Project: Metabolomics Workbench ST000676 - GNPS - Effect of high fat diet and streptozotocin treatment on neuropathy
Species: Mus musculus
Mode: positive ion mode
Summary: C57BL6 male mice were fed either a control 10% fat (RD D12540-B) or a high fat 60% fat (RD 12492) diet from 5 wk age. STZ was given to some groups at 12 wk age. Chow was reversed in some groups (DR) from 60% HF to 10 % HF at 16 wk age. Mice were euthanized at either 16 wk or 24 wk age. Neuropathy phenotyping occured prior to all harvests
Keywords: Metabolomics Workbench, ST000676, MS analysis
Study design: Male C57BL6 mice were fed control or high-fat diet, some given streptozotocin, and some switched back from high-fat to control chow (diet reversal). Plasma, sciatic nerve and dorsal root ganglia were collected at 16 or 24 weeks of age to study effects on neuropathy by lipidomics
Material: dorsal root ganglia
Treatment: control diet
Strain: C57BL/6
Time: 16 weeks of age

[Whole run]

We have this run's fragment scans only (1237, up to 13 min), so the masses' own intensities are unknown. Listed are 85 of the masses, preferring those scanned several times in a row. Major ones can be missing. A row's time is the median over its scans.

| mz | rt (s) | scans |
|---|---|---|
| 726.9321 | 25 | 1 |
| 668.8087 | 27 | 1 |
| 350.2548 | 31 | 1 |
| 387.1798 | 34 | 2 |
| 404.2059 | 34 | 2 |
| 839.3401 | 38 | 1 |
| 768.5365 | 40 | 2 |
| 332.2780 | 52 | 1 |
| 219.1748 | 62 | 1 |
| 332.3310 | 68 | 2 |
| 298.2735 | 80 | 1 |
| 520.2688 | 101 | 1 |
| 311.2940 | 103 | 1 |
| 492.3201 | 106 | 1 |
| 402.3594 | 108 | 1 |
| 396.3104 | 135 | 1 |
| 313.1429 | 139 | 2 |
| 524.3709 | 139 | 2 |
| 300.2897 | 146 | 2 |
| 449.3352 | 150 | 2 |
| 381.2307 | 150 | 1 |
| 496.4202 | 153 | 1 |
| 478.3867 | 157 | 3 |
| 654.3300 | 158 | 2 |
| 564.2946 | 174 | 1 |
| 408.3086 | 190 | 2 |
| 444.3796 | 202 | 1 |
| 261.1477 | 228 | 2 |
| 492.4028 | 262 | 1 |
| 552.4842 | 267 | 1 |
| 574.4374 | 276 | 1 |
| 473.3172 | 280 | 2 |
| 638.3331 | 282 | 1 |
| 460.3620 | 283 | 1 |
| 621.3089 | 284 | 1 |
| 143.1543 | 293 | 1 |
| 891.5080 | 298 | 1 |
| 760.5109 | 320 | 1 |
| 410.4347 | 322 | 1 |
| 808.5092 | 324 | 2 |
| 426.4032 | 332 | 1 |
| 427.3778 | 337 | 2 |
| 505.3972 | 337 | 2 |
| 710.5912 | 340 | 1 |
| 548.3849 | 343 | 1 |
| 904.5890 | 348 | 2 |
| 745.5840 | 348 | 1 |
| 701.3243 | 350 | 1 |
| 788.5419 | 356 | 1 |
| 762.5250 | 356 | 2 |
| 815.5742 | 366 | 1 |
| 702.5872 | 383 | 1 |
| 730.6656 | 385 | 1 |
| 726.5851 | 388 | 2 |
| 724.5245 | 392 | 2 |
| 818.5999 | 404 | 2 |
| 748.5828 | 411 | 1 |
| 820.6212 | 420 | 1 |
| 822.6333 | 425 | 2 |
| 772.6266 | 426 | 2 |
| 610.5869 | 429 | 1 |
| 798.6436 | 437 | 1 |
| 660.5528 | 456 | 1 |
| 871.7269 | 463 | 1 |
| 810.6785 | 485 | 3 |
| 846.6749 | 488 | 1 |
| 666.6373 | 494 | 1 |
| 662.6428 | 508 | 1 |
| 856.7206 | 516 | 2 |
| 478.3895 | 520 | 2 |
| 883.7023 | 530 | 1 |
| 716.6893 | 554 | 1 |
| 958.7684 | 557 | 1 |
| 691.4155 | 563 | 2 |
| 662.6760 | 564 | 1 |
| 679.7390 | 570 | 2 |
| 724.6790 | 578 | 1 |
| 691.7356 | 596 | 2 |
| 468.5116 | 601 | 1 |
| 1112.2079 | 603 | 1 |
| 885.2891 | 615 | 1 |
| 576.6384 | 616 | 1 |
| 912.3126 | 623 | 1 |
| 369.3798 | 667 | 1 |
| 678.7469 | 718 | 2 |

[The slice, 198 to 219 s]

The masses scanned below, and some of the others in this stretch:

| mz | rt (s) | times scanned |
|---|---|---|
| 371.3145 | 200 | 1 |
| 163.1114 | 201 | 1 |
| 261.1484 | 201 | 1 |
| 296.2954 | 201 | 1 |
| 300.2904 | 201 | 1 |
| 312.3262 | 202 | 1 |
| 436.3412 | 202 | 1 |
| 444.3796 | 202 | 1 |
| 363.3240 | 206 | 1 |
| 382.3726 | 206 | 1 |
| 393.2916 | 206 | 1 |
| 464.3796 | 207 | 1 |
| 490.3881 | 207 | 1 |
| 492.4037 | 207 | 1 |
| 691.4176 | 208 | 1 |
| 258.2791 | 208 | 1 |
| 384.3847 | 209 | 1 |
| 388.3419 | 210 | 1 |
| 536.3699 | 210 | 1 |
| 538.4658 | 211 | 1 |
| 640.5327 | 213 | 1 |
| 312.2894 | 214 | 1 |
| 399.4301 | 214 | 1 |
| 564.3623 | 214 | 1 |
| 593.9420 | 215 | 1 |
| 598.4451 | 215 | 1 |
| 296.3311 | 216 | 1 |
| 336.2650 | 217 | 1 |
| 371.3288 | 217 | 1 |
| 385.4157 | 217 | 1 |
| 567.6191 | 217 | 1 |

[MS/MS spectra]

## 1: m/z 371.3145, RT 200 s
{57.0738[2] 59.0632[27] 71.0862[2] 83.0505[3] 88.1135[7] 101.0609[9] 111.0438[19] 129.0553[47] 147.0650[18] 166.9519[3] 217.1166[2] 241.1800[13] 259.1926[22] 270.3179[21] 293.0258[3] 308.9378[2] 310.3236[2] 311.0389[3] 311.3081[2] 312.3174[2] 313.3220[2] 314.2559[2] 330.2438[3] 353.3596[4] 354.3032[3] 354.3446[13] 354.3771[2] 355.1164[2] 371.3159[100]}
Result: Ion C22H43O4+, likely [M+H]+ of C22H42O4; structure open.

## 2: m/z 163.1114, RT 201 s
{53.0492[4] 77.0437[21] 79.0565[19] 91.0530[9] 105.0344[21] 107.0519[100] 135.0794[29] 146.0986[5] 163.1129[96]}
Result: Composition C11H15O+; not identified further. A better scan would help confirm this.

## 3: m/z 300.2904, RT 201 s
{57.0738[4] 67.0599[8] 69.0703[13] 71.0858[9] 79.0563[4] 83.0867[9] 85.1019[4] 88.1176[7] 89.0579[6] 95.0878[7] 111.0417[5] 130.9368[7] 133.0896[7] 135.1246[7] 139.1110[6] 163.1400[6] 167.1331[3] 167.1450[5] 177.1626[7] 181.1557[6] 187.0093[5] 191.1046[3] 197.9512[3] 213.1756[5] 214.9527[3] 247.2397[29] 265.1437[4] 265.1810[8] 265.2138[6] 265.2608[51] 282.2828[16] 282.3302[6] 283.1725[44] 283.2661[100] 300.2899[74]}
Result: Best ion formula, uncertain: C18H38NO2+.

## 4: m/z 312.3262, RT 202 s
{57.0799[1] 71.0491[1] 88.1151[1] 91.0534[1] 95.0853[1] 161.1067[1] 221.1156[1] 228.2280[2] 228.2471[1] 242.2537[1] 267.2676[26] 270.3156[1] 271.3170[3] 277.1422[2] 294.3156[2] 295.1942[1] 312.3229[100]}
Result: Tentative formulas, best first: C20H42NO+, score 0.90. Top candidate: [M+H]+ of C20H41NO. Assuming C20H42NO+: assigned ions: 294.3156 C20H40N+, 270.3156 C18H40N+, 267.2676 C18H35O+. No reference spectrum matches.

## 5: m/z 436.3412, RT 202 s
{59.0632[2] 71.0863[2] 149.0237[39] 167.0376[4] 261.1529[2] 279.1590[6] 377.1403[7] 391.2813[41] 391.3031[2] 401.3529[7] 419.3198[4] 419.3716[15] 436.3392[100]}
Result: Best ion formula, uncertain: C26H46NO4+. A better scan would help confirm this.

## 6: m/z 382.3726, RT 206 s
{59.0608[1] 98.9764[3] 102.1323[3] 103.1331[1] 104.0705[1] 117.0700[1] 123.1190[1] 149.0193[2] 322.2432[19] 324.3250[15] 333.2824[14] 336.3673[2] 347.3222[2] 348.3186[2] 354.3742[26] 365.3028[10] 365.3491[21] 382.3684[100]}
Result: Neutral losses: NH3 to 365.3491. Fragments with one fitting formula: 117.0700 C9H9+. No confident formula. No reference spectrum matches.

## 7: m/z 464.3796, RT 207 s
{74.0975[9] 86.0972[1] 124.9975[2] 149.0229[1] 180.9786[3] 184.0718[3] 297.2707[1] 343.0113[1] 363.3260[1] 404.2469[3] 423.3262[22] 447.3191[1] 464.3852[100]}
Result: Best ion formula, uncertain: C29H51O4+. The selected precursor is its M+1 isotope peak.

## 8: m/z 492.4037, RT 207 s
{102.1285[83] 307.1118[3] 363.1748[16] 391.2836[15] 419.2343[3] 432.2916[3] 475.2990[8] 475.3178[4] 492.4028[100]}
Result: Best ion formula, uncertain: C30H54NO4+. A better scan would help confirm this.
Peak assignments: 391.2836 C24H39O4+ | 492.4028 precursor

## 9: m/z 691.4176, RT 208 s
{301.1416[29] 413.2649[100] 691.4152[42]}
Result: Composition C40H60NaO8+; not identified further. A better scan would help confirm this.
Peak assignments: 413.2649 C24H38NaO4+ | 691.4152 precursor

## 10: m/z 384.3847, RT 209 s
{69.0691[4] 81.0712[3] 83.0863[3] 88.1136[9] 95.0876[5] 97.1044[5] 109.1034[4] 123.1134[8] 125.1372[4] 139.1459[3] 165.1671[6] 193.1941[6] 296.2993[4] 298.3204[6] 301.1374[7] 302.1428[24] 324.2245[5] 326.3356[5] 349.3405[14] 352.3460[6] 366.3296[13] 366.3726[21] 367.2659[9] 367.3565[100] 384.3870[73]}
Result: Best ion formula, uncertain: C24H50NO2+. A better scan would help confirm this.
Peak assignments: 193.1941 C14H25+ | 366.3726 C24H48NO+ (H2O lost) | 367.3565 C24H47O2+ (NH3 lost) | 384.3870 precursor
Candidates for C24H49NO2 [M+H]+, with the chance of each: NAE 22:0, CCCCCCCCCCCCCCCCCCCCCC(=O)NCCO, p=0.08 | 24-hydroxytetracosanamide, NC(=O)CCCCCCCCCCCCCCCCCCCCCCCO, p=0.03 | not listed, p=0.89

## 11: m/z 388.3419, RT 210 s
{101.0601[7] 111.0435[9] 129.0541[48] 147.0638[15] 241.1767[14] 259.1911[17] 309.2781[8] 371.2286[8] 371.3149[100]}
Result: Likely Di(2-ethylhexyl) adipate, CCCCC(CC)COC(=O)CCCCC(=O)OCC(CC)CCCC (C22H42O4, [M+NH4]+). Likely class: Fatty Acyls.
Peak assignments: 101.0601 C5H9O2+ | 111.0435 C6H7O2+ | 129.0541 C6H9O3+ | 259.1911 C14H27O4+ | 309.2781 C20H37O2+ | 371.3149 C22H43O4+ (NH3 lost)
Candidates for C22H42O4 [M+NH4]+, with the chance of each: Di(2-ethylhexyl) adipate, CCCCC(CC)COC(=O)CCCCC(=O)OCC(CC)CCCC, p=0.84 | Dioctyl adipate, CCCCCCCCOC(=O)CCCCC(=O)OCCCCCCCC, p=0.07 | not listed, p=0.09

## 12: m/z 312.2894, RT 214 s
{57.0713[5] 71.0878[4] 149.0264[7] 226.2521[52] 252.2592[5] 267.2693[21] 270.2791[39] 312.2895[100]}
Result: Best ion formula, uncertain: C19H38NO2+.
Peak assignments: 226.2521 C15H32N+ (C4H6O2 lost) | 267.2693 C18H35O+ (CH3NO lost) | 270.2791 C17H36NO+ (C2H2O lost) | 312.2895 precursor

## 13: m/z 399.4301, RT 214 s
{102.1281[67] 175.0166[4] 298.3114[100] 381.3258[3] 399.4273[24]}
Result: Tentative formulas, best first: C25H55N2O+, score 0.68. Top candidate: [M+H]+ of C25H54N2O. Assuming C25H55N2O+: assigned product ions: 298.3114 C19H40NO+, 102.1281 C6H16N+. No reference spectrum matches.

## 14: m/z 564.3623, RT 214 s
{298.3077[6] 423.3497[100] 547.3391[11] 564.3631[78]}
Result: Composition C28H55NO8P+; not identified further. Likely class: Glycerophospholipids. A better scan would help confirm this.
Peak assignments: 423.3497 C26H47O4+ | 547.3391 C28H52O8P+ (NH3 lost) | 564.3631 precursor

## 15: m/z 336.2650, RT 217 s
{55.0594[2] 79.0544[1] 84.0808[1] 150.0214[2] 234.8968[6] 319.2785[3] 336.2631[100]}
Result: Fragments with one fitting formula: 84.0808 C5H10N+, 79.0544 C6H7+. No confident formula. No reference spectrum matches.

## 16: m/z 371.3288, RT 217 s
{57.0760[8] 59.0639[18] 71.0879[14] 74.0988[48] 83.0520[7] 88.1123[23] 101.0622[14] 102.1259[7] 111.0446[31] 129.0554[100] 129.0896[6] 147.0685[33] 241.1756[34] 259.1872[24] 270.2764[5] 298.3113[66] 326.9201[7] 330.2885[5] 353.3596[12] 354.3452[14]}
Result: Fragments with one fitting formula: 129.0554 C6H9O3+, 111.0446 C6H7O2+, 88.1123 C5H14N+. No confident formula. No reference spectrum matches.

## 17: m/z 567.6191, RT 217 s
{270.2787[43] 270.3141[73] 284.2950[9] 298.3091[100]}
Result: Tentative formulas, best first: C37H79N2O+, score 0.27. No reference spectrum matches.

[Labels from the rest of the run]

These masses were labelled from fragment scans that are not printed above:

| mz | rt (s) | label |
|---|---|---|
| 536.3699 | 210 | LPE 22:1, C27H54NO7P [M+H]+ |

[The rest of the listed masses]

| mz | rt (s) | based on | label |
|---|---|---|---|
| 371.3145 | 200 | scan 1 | probably C22H42O4 [M+H]+ |
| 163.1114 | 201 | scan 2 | probably C11H15O+ |
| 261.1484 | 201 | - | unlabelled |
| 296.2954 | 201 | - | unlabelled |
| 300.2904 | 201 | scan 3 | tentatively C18H38NO2+ |
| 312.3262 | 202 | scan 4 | unlabelled |
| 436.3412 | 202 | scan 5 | tentatively C26H46NO4+ |
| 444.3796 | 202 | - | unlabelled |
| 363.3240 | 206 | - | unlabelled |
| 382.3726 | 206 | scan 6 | unlabelled |
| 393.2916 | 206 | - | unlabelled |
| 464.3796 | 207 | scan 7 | perhaps an isotope peak of C29H51O4+ |
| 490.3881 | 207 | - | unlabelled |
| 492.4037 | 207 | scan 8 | tentatively C30H54NO4+ |
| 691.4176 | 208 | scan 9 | probably C40H60NaO8+ |
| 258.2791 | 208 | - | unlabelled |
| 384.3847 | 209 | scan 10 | tentatively C24H50NO2+ |
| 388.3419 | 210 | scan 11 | likely Di(2-ethylhexyl) adipate, C22H42O4 [M+NH4]+, usually a lab contaminant |
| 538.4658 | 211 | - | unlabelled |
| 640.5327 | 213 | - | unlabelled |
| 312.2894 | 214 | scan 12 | tentatively C19H38NO2+ |
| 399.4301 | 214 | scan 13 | unlabelled |
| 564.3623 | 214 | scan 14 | probably C28H55NO8P+ |
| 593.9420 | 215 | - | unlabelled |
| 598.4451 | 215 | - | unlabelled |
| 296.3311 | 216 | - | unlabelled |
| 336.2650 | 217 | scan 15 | unlabelled |
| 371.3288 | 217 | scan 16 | unlabelled |
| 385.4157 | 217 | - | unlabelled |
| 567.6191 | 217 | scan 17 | unlabelled |